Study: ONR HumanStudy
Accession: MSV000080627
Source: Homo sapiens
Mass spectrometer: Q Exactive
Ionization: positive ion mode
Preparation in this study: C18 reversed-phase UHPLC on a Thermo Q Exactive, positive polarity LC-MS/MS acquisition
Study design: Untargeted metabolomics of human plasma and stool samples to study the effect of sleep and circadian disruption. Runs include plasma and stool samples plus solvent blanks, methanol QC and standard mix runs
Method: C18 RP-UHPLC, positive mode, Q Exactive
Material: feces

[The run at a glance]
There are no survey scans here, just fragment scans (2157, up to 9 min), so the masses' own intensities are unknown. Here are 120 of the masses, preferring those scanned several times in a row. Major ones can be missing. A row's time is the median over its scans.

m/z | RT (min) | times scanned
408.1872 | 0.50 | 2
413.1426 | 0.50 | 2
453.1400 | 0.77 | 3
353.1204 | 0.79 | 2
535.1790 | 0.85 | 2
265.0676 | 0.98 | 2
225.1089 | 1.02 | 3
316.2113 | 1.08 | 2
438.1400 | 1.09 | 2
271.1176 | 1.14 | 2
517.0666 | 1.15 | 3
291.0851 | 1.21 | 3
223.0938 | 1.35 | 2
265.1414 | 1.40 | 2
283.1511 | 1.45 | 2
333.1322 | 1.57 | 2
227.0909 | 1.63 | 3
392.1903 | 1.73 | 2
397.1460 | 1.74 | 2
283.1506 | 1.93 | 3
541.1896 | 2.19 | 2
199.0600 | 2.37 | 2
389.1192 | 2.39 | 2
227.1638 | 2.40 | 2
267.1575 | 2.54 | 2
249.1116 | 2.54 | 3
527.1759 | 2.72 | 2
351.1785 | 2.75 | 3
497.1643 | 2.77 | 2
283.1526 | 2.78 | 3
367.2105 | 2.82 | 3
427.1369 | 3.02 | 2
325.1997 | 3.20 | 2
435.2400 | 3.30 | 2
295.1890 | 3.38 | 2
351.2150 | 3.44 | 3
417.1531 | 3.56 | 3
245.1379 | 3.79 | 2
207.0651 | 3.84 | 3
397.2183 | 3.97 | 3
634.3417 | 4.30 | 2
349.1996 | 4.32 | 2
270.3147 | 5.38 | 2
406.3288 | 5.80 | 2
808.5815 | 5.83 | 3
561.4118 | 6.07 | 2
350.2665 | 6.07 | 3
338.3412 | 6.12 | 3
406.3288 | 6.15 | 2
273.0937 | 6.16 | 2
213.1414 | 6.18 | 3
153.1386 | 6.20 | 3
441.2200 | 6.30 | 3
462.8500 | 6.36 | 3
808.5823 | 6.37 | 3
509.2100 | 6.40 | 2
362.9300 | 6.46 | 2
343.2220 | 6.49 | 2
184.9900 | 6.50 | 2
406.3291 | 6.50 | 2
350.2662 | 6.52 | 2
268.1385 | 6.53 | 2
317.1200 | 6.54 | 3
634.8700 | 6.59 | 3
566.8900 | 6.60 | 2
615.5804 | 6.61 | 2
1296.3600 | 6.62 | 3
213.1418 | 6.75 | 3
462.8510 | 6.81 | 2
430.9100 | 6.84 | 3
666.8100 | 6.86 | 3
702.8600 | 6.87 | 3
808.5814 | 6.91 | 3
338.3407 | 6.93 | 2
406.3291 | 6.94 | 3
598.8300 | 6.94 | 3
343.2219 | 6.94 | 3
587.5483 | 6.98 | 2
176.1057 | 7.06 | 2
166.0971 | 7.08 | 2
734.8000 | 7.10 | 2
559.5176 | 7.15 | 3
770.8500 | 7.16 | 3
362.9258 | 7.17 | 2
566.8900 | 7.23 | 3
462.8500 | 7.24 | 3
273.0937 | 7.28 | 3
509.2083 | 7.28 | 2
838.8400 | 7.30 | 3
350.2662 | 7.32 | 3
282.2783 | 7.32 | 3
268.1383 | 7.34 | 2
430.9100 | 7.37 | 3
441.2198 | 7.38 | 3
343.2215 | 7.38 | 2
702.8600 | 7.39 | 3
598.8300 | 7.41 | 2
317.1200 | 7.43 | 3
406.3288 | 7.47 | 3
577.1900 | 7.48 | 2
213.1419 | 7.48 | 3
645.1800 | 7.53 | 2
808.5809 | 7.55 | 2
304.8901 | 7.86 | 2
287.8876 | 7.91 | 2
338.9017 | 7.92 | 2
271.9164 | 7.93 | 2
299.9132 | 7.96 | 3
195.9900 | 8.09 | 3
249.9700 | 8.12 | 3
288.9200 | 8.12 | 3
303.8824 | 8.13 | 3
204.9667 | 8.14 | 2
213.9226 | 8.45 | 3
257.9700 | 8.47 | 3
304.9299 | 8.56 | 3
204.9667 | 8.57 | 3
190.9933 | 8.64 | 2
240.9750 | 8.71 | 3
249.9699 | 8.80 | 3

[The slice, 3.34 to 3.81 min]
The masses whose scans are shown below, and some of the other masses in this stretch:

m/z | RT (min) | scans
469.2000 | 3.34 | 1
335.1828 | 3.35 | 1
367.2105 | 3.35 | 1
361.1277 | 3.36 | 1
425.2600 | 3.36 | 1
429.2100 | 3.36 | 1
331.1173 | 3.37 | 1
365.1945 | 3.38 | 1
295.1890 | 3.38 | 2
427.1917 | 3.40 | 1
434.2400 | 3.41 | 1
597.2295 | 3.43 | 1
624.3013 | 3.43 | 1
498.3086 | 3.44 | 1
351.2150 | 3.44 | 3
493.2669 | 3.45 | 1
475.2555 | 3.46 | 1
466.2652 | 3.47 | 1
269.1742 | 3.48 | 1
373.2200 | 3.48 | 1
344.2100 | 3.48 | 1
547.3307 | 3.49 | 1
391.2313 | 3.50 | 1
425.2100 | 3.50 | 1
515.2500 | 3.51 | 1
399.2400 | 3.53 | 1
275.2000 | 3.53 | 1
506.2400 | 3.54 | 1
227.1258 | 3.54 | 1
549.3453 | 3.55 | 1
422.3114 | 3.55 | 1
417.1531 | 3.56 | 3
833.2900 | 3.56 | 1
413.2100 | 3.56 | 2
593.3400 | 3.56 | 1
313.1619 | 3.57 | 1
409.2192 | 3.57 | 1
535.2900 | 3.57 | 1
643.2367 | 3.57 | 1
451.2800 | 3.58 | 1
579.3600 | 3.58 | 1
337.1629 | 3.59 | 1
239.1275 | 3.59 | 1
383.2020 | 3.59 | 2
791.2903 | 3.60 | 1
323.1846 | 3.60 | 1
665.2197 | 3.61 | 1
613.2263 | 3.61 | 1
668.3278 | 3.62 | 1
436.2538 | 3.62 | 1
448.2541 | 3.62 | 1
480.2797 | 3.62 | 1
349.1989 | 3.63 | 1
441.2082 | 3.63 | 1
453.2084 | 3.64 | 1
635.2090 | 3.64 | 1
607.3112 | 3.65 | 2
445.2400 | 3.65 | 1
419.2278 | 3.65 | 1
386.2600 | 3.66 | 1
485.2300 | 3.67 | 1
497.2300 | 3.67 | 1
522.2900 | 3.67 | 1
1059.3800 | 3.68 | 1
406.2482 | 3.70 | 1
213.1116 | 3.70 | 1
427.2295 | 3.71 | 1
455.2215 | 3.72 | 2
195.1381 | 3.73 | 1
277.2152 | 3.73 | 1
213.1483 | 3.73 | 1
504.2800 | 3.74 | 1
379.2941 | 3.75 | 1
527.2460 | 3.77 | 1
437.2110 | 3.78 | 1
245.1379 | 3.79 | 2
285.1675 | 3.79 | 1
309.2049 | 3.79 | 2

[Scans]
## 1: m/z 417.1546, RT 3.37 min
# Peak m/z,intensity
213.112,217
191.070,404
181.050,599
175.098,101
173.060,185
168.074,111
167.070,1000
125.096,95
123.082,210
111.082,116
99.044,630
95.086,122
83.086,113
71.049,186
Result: The ion is C22H25O8+. Estimated probability 0.96.
Fragment ions:
  71.049: C4H7O+
  83.086: C6H11+
  95.086: C7H11+
  99.044: C5H7O2+
  111.082: C7H11O+
  125.096: C8H13O+
  167.070: C9H11O3+
  173.060: C11H9O2+
  175.098: C8H15O4+
  181.050: C9H9O4+
  191.070: C11H11O3+
  213.112: C11H17O4+

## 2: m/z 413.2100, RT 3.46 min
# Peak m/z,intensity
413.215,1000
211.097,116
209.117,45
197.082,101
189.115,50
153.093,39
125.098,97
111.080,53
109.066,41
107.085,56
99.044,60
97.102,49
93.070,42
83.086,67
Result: Likely formula C19H34O8 ([M+Na]+, ion C19H34NaO8+). This scan alone may not settle the call. Estimated probability 0.75.
Fragment ions:
  83.086: C6H11+
  93.070: C7H9+
  97.102: C7H13+
  99.044: C5H7O2+
  107.085: C8H11+
  109.066: C7H9O+
  111.080: C7H11O+
  197.082: C10H13O4+
  209.117: C12H17O3+
  211.097: C11H15O4+
  413.215: precursor

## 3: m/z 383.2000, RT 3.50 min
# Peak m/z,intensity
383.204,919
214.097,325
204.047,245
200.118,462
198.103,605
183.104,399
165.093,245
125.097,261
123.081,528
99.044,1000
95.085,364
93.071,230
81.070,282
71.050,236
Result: Tentative composition C18H32NaO7+. The call may need more than this one scan. Estimated probability 0.52.
Fragment ions:
  71.050: C4H7O+
  81.070: C6H9+
  93.071: C7H9+
  95.085: C7H11+
  99.044: C5H7O2+
  123.081: C8H11O+
  125.097: C8H13O+
  383.204: precursor
Structure candidates for C18H32O7 [M+Na]+, most likely first:
  Tributyl citrate, CCCCOC(=O)CC(O)(CC(=O)OCCCC)C(=O)OCCCC 0.36
  something else 0.64

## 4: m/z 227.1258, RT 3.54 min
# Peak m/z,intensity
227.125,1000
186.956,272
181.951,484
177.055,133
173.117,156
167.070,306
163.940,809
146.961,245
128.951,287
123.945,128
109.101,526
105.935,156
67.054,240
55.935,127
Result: The ion is C12H19O4+. This scan alone may not settle the call. Some main peaks are unassigned, so the spectrum may be mixed.

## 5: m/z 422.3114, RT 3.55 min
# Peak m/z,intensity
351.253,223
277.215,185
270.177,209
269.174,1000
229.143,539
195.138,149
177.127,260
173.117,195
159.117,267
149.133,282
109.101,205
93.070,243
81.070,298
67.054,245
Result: The ion is C21H44NO7+. Estimated probability 0.97. Class: Fatty Acyls.
Fragment ions:
  67.054: C5H7+
  81.070: C6H9+
  93.070: C7H9+
  109.101: C8H13+
  149.133: C11H17+
  159.117: C12H15+
  173.117: C9H17O3+
  177.127: C12H17O+
  195.138: C12H19O2+
  229.143: C12H21O4+
  277.215: C18H29O2+
  351.253: C21H35O4+

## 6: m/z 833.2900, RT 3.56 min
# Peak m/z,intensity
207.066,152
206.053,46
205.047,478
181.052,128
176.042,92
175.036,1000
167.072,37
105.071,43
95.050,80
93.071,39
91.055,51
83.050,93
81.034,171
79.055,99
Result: Small ions: 91.055 C7H7+, 83.050 C5H7O+, 79.055 C6H7+.

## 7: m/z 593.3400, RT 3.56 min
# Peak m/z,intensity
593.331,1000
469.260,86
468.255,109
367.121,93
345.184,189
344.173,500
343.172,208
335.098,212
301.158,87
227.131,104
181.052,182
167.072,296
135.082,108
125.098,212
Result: Unassigned.

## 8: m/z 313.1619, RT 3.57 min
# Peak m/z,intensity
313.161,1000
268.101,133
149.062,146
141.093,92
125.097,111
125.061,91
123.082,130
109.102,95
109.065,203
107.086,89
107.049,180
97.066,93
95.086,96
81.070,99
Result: Small ions: 125.097 C8H13O+, 109.102 C8H13+, 107.086 C8H11+, 97.066 C6H9O+, 95.086 C7H11+, 81.070 C6H9+.

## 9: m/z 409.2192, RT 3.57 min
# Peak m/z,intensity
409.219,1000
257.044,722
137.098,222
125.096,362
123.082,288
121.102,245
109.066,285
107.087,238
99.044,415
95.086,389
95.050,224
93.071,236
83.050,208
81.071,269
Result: Tentative composition C20H34NaO7+. The call may need more than this one scan. Estimated probability 0.52.
Fragment ions:
  81.071: C6H9+
  83.050: C5H7O+
  93.071: C7H9+
  95.050: C6H7O+
  95.086: C7H11+
  99.044: C5H7O2+
  107.087: C8H11+
  109.066: C7H9O+
  121.102: C9H13+
  125.096: C8H13O+
  409.219: precursor

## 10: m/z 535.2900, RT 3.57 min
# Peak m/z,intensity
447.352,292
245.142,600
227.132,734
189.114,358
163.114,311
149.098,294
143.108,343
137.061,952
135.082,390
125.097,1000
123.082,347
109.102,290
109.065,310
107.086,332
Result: Tentative composition C29H43O9+. Estimated probability 0.57.
Fragment ions:
  107.086: C8H11+
  109.065: C7H9O+
  109.102: C8H13+
  123.082: C8H11O+
  125.097: C8H13O+
  135.082: C9H11O+
  143.108: C8H15O2+

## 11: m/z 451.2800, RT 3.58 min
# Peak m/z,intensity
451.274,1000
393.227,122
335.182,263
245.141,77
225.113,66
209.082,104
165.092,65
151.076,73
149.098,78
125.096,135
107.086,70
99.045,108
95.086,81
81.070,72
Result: Formula candidates: C24H39N2O6+ 0.22. Small ions: 107.086 C8H11+, 95.086 C7H11+, 81.070 C6H9+.

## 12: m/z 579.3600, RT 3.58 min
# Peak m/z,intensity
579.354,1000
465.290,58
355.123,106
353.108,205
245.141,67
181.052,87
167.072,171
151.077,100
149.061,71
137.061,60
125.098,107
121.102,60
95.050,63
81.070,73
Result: Small ions: 121.102 C9H13+, 81.070 C6H9+.

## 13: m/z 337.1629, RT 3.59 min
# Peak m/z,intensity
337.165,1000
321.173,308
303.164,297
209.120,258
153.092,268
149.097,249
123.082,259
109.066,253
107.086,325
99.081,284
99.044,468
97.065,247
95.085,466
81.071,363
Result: Tentative composition C16H26NaO6+. The call may need more than this one scan. Estimated probability 0.53.
Fragment ions:
  81.071: C6H9+
  95.085: C7H11+
  97.065: C6H9O+
  99.044: C5H7O2+
  99.081: C6H11O+
  107.086: C8H11+
  109.066: C7H9O+
  123.082: C8H11O+
  149.097: C10H13O+
  153.092: C9H13O2+
  337.165: precursor

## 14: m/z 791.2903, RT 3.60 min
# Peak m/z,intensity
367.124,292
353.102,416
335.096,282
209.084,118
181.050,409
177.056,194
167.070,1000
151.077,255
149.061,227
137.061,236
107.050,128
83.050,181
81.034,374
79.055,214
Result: The ion is C42H47O15+. This scan alone may not settle the call. Estimated probability 0.90.
Fragment ions:
  79.055: C6H7+
  81.034: C5H5O+
  83.050: C5H7O+
  107.050: C7H7O+
  167.070: C9H11O3+
  181.050: C9H9O4+
  335.096: C13H19O10+
  353.102: C20H17O6+
  367.124: C14H23O11+

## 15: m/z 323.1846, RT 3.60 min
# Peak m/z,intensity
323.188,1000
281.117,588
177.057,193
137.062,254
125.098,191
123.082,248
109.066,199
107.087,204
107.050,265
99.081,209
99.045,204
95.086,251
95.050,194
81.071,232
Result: Tentative composition C18H27O5+. This scan alone may not settle the call. Estimated probability 0.74.
Fragment ions:
  81.071: C6H9+
  95.050: C6H7O+
  95.086: C7H11+
  99.045: C5H7O2+
  99.081: C6H11O+
  107.050: C7H7O+
  107.087: C8H11+
  109.066: C7H9O+
  123.082: C8H11O+
  323.188: precursor

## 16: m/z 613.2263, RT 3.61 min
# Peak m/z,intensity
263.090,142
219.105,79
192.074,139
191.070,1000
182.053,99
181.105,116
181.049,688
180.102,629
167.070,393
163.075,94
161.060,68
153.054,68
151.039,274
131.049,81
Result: Likely formula C32H36O12 ([M+H]+, ion C32H37O12+). Estimated probability 0.90. Class: Furanoid lignans.
Fragment ions:
  131.049: C9H7O+
  151.039: C8H7O3+
  153.054: C8H9O3+
  161.060: C10H9O2+
  163.075: C10H11O2+
  167.070: C9H11O3+
  181.049: C9H9O4+
  191.070: C11H11O3+
  263.090: C14H15O5+

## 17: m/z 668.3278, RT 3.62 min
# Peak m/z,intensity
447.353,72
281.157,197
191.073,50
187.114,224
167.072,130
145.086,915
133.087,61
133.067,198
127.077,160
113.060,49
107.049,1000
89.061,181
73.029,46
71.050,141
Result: Small ions: 127.077 C7H11O2+, 89.061 C4H9O2+.

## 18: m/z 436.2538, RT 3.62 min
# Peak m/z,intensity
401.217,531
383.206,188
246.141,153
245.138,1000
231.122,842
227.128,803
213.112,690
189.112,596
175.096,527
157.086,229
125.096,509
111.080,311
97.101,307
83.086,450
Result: Tentative composition C20H38NO9+.
Fragment ions:
  83.086: C6H11+
  97.101: C7H13+
  111.080: C7H11O+
  125.096: C8H13O+
  157.086: C8H13O3+
  175.096: C8H15O4+
  189.112: C9H17O4+
  213.112: C11H17O4+
  227.128: C12H19O4+
  231.122: C11H19O5+
  245.138: C12H21O5+
  383.206: C20H31O7+ (2 H2O + NH3 lost)
  401.217: C20H33O8+ (H2O + NH3 lost)

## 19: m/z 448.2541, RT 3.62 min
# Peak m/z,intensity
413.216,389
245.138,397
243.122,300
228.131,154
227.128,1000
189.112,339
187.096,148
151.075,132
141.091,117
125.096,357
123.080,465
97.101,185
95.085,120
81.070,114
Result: Tentative composition C21H38NO9+.
Fragment ions:
  81.070: C6H9+
  95.085: C7H11+
  97.101: C7H13+
  123.080: C8H11O+
  125.096: C8H13O+
  141.091: C8H13O2+
  151.075: C9H11O2+
  187.096: C9H15O4+
  189.112: C9H17O4+
  227.128: C12H19O4+
  243.122: C12H19O5+
  245.138: C12H21O5+
  413.216: C21H33O8+ (H2O + NH3 lost)

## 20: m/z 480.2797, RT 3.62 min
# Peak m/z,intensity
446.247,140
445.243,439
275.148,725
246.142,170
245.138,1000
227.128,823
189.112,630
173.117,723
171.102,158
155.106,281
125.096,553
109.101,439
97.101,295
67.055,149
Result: Tentative composition C22H42NO10+.
Fragment ions:
  67.055: C5H7+
  97.101: C7H13+
  109.101: C8H13+
  125.096: C8H13O+
  155.106: C9H15O2+
  171.102: C9H15O3+
  173.117: C9H17O3+
  189.112: C9H17O4+
  227.128: C12H19O4+
  245.138: C12H21O5+
  275.148: C13H23O6+
  445.243: C22H37O9+ (H2O + NH3 lost)

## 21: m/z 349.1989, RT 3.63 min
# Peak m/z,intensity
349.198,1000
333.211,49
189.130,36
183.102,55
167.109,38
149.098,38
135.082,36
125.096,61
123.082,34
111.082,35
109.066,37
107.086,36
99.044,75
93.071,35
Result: Tentative composition C20H29O5+. Another ion of the same compound would help confirm this. Estimated probability 0.71.
Fragment ions:
  93.071: C7H9+
  99.044: C5H7O2+
  107.086: C8H11+
  109.066: C7H9O+
  111.082: C7H11O+
  123.082: C8H11O+
  125.096: C8H13O+
  183.102: C10H15O3+
  349.198: precursor

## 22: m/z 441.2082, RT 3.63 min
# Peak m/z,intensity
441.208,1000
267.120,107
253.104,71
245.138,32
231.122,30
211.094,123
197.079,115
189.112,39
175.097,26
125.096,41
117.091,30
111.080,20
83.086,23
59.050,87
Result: Tentative composition C20H34NaO9+.
Fragment ions:
  59.050: C3H7O+
  83.086: C6H11+
  111.080: C7H11O+
  117.091: C6H13O2+
  125.096: C8H13O+
  175.097: C8H15O4+
  189.112: C9H17O4+
  197.079: C8H14NaO4+
  211.094: C9H16NaO4+
  253.104: C11H18NaO5+
  267.120: C12H20NaO5+
  441.208: precursor

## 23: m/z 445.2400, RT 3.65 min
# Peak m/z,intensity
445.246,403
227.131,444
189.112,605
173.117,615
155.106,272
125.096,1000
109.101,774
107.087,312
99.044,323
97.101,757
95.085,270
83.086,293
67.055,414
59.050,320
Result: Likely formula C22H36O9 ([M+H]+, ion C22H37O9+). Estimated probability 0.71.
Fragment ions:
  59.050: C3H7O+
  67.055: C5H7+
  83.086: C6H11+
  95.085: C7H11+
  97.101: C7H13+
  99.044: C5H7O2+
  107.087: C8H11+
  109.101: C8H13+
  125.096: C8H13O+
  155.106: C9H15O2+
  173.117: C9H17O3+
  189.112: C9H17O4+
  445.246: precursor

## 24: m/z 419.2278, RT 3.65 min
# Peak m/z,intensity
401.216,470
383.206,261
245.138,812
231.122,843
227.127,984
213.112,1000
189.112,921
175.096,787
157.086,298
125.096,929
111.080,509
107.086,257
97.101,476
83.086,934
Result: Tentative composition C20H35O9+.
Fragment ions:
  83.086: C6H11+
  97.101: C7H13+
  107.086: C8H11+
  111.080: C7H11O+
  125.096: C8H13O+
  157.086: C8H13O3+
  175.096: C8H15O4+
  189.112: C9H17O4+
  213.112: C11H17O4+
  227.127: C12H19O4+
  231.122: C11H19O5+
  245.138: C12H21O5+
  383.206: C20H31O7+ (2 H2O lost)
  401.216: C20H33O8+ (H2O lost)

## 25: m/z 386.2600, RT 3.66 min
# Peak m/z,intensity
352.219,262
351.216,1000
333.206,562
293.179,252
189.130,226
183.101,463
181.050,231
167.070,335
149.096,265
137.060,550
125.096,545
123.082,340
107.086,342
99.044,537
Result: Small ions: 123.082 C8H11O+, 107.086 C8H11+.

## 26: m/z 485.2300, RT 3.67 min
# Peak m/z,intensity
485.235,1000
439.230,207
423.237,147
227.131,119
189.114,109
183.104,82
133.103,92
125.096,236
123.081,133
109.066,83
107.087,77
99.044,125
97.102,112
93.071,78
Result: Small ions: 109.066 C7H9O+, 107.087 C8H11+, 97.102 C7H13+, 93.071 C7H9+.

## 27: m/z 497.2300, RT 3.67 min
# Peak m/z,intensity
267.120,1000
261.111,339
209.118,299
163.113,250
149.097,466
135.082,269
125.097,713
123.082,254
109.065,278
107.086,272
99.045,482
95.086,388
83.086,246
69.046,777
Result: Tentative composition C23H38NaO10+. Estimated probability 0.65.
Fragment ions:
  83.086: C6H11+
  95.086: C7H11+
  99.045: C5H7O2+
  107.086: C8H11+
  109.065: C7H9O+
  123.082: C8H11O+
  125.097: C8H13O+
  135.082: C9H11O+
  149.097: C10H13O+
  163.113: C11H15O+
  209.118: C12H17O3+
  267.120: C12H20NaO5+

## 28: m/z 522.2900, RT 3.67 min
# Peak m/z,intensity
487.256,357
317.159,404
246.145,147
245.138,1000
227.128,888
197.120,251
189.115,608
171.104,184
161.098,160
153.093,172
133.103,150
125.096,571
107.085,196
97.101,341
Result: Tentative composition C24H44NO11+. Estimated probability 0.88.
Fragment ions:
  97.101: C7H13+
  107.085: C8H11+
  125.096: C8H13O+
  227.128: C12H19O4+
  245.138: C12H21O5+
  317.159: C15H25O7+
  487.256: C24H39O10+ (H2O + NH3 lost)

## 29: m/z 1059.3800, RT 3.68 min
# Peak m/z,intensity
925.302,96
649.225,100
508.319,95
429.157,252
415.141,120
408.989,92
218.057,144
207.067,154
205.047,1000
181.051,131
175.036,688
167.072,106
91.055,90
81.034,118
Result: Tentative composition C53H64NaO21+. Estimated probability 0.58.
Fragment ions:
  81.034: C5H5O+
  91.055: C7H7+
  175.036: C8H8NaO3+
  181.051: C9H9O4+
  205.047: C9H10NaO4+

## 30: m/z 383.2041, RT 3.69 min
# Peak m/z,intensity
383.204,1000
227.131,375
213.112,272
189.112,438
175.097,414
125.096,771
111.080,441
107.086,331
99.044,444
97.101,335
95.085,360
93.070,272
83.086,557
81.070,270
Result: Tentative composition C18H32NaO7+. The call may need more than this one scan. Estimated probability 0.59.
Fragment ions:
  81.070: C6H9+
  83.086: C6H11+
  93.070: C7H9+
  95.085: C7H11+
  97.101: C7H13+
  99.044: C5H7O2+
  107.086: C8H11+
  111.080: C7H11O+
  125.096: C8H13O+
  175.097: C8H15O4+
  189.112: C9H17O4+
  213.112: C11H17O4+
  383.204: precursor
Structure candidates for C18H32O7 [M+Na]+, most likely first:
  Tributyl citrate, CCCCOC(=O)CC(O)(CC(=O)OCCCC)C(=O)OCCCC 0.32
  tris(2-methylpropyl) 2-hydroxypropane-1,2,3-tricarboxylate, CC(C)COC(=O)CC(O)(CC(=O)OCC(C)C)C(=O)OCC(C)C 0.05
  dibutyl 2-(1-butylperoxyethenyl)-2-hydroxybutanedioate, C=C(OOCCCC)C(O)(CC(=O)OCCCC)C(=O)OCCCC 0.05
  something else 0.58

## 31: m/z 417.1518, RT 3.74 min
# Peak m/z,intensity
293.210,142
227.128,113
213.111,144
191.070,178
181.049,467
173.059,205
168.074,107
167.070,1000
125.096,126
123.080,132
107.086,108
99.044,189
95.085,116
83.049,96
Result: Likely formula C22H24O8 ([M+H]+, ion C22H25O8+). Estimated probability 0.77.
Fragment ions:
  83.049: C5H7O+
  95.085: C7H11+
  99.044: C5H7O2+
  107.086: C8H11+
  123.080: C8H11O+
  125.096: C8H13O+
  167.070: C9H11O3+
  173.059: C11H9O2+
  181.049: C9H9O4+
  191.070: C11H11O3+
  213.111: C11H17O4+
  227.128: C12H19O4+
Structure candidates, most likely first:
  COc1cc(C2OCC3C(c4cc(OC)c5c(c4)OCO5)OCC23)cc(OC)c1O as [M+H]+ 0.07
  COc1cc(C2OCC3C(c4cc(OC)c(O)c(OC)c4)OCC23)cc(C=O)c1O as [M+H]+ 0.04
  Ciwujiatone, COc1cc(C(=O)C2COC(c3cc(OC)c(O)c(OC)c3)C2CO)cc(OC)c1O as [M+H-H2O]+ 0.04
  1-Acetoxypinoresinol, COc1cc(C2OCC3(OC(C)=O)C(c4ccc(O)c(OC)c4)OCC23)ccc1O as [M+H]+ 0.04
  something else 0.81

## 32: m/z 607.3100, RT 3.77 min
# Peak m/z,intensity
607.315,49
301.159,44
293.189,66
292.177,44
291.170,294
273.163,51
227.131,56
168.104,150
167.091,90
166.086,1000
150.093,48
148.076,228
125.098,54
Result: Tentative composition C33H43N4O7+. Estimated probability 0.88.
Fragment ions:
  148.076: C9H10NO+
  166.086: C9H12NO2+
  273.163: C21H21+
  291.170: C16H23N2O3+
  292.177: C13H26NO6+
  293.189: C21H25O+
  301.159: C22H21O+
  607.315: precursor

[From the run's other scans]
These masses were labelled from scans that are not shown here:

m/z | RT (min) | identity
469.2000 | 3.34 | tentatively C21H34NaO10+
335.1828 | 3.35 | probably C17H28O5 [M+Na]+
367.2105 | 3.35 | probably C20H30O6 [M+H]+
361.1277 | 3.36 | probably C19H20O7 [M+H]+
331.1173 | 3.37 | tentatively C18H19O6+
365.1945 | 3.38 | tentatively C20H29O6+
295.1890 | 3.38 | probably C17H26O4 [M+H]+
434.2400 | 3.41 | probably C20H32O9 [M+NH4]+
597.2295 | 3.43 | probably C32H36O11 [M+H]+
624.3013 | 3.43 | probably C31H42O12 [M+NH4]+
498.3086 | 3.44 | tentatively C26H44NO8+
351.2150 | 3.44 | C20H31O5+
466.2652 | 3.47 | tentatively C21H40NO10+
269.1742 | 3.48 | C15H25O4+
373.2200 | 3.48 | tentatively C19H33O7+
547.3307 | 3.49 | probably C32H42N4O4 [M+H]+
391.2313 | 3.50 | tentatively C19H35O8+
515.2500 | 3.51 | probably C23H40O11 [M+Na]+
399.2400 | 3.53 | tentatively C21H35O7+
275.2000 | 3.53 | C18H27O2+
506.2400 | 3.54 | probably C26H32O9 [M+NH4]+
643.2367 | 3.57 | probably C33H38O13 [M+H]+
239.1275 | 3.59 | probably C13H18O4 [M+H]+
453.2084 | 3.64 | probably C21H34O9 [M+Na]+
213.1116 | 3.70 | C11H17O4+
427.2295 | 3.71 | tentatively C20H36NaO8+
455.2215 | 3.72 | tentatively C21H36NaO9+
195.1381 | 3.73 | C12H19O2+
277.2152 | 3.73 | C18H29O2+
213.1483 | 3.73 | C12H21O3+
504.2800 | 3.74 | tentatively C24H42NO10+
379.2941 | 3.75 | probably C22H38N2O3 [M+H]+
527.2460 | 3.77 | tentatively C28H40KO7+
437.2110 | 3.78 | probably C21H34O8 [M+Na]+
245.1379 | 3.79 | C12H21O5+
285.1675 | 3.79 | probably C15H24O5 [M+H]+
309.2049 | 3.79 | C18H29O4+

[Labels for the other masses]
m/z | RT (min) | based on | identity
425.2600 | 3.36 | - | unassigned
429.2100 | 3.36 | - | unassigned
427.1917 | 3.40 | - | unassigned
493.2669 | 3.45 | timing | probably [M+H]+ of the molecule that gives 515.2500 (C23H40O11)
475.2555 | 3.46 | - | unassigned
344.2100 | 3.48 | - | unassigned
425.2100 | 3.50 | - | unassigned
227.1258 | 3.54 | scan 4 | probably C12H19O4+ (the spectrum may be mixed)
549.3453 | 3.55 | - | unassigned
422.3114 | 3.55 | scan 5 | C21H44NO7+
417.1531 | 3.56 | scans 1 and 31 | probably C22H24O8 [M+H]+
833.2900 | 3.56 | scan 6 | unassigned
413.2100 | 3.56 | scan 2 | probably C19H34O8 [M+Na]+
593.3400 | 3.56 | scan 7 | unassigned
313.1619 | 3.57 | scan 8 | unassigned
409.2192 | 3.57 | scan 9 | tentatively C20H34NaO7+
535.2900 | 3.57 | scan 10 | tentatively C29H43O9+
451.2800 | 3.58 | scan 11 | unassigned
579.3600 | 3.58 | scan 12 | unassigned
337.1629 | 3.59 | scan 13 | tentatively C16H26NaO6+
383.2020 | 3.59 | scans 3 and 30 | tentatively C18H32NaO7+
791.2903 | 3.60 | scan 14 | probably C42H47O15+
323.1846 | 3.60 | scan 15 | tentatively C18H27O5+
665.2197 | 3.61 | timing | probably [M+Na]+ of the molecule that gives 643.2367 (C33H38O13)
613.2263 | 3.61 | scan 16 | probably C32H36O12 [M+H]+
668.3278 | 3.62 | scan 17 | unassigned
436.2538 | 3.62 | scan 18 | tentatively C20H38NO9+
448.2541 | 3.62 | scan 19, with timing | probably [M+NH4]+ of the molecule that gives 453.2084 (C21H34O9)
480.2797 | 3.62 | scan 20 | tentatively C22H42NO10+
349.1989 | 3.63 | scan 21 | tentatively C20H29O5+
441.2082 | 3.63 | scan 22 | tentatively C20H34NaO9+
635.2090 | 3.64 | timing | probably [M+Na]+ of the molecule that gives 613.2263 (C32H36O12)
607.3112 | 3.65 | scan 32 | tentatively C33H43N4O7+
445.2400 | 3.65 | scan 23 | probably C22H36O9 [M+H]+
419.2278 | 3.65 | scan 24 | tentatively C20H35O9+
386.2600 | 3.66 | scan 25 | unassigned
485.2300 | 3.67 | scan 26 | unassigned
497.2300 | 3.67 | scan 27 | tentatively C23H38NaO10+
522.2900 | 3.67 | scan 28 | tentatively C24H44NO11+
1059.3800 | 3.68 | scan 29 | tentatively C53H64NaO21+
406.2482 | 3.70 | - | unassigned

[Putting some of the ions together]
- At 3.51 min, 2 masses probably come from one molecule, C23H40O11: 515.2500 [M+Na]+ and 493.2669 [M+H]+.
- At 3.57 min, 2 masses probably come from one molecule, C33H38O13: 643.2367 [M+H]+ and 665.2197 [M+Na]+.
- At 3.61 min, 2 masses probably come from one molecule, C32H36O12: 613.2263 [M+H]+ and 635.2090 [M+Na]+.
- At 3.64 min, 2 masses probably come from one molecule, C21H34O9: 453.2084 [M+Na]+ and 448.2541 [M+NH4]+.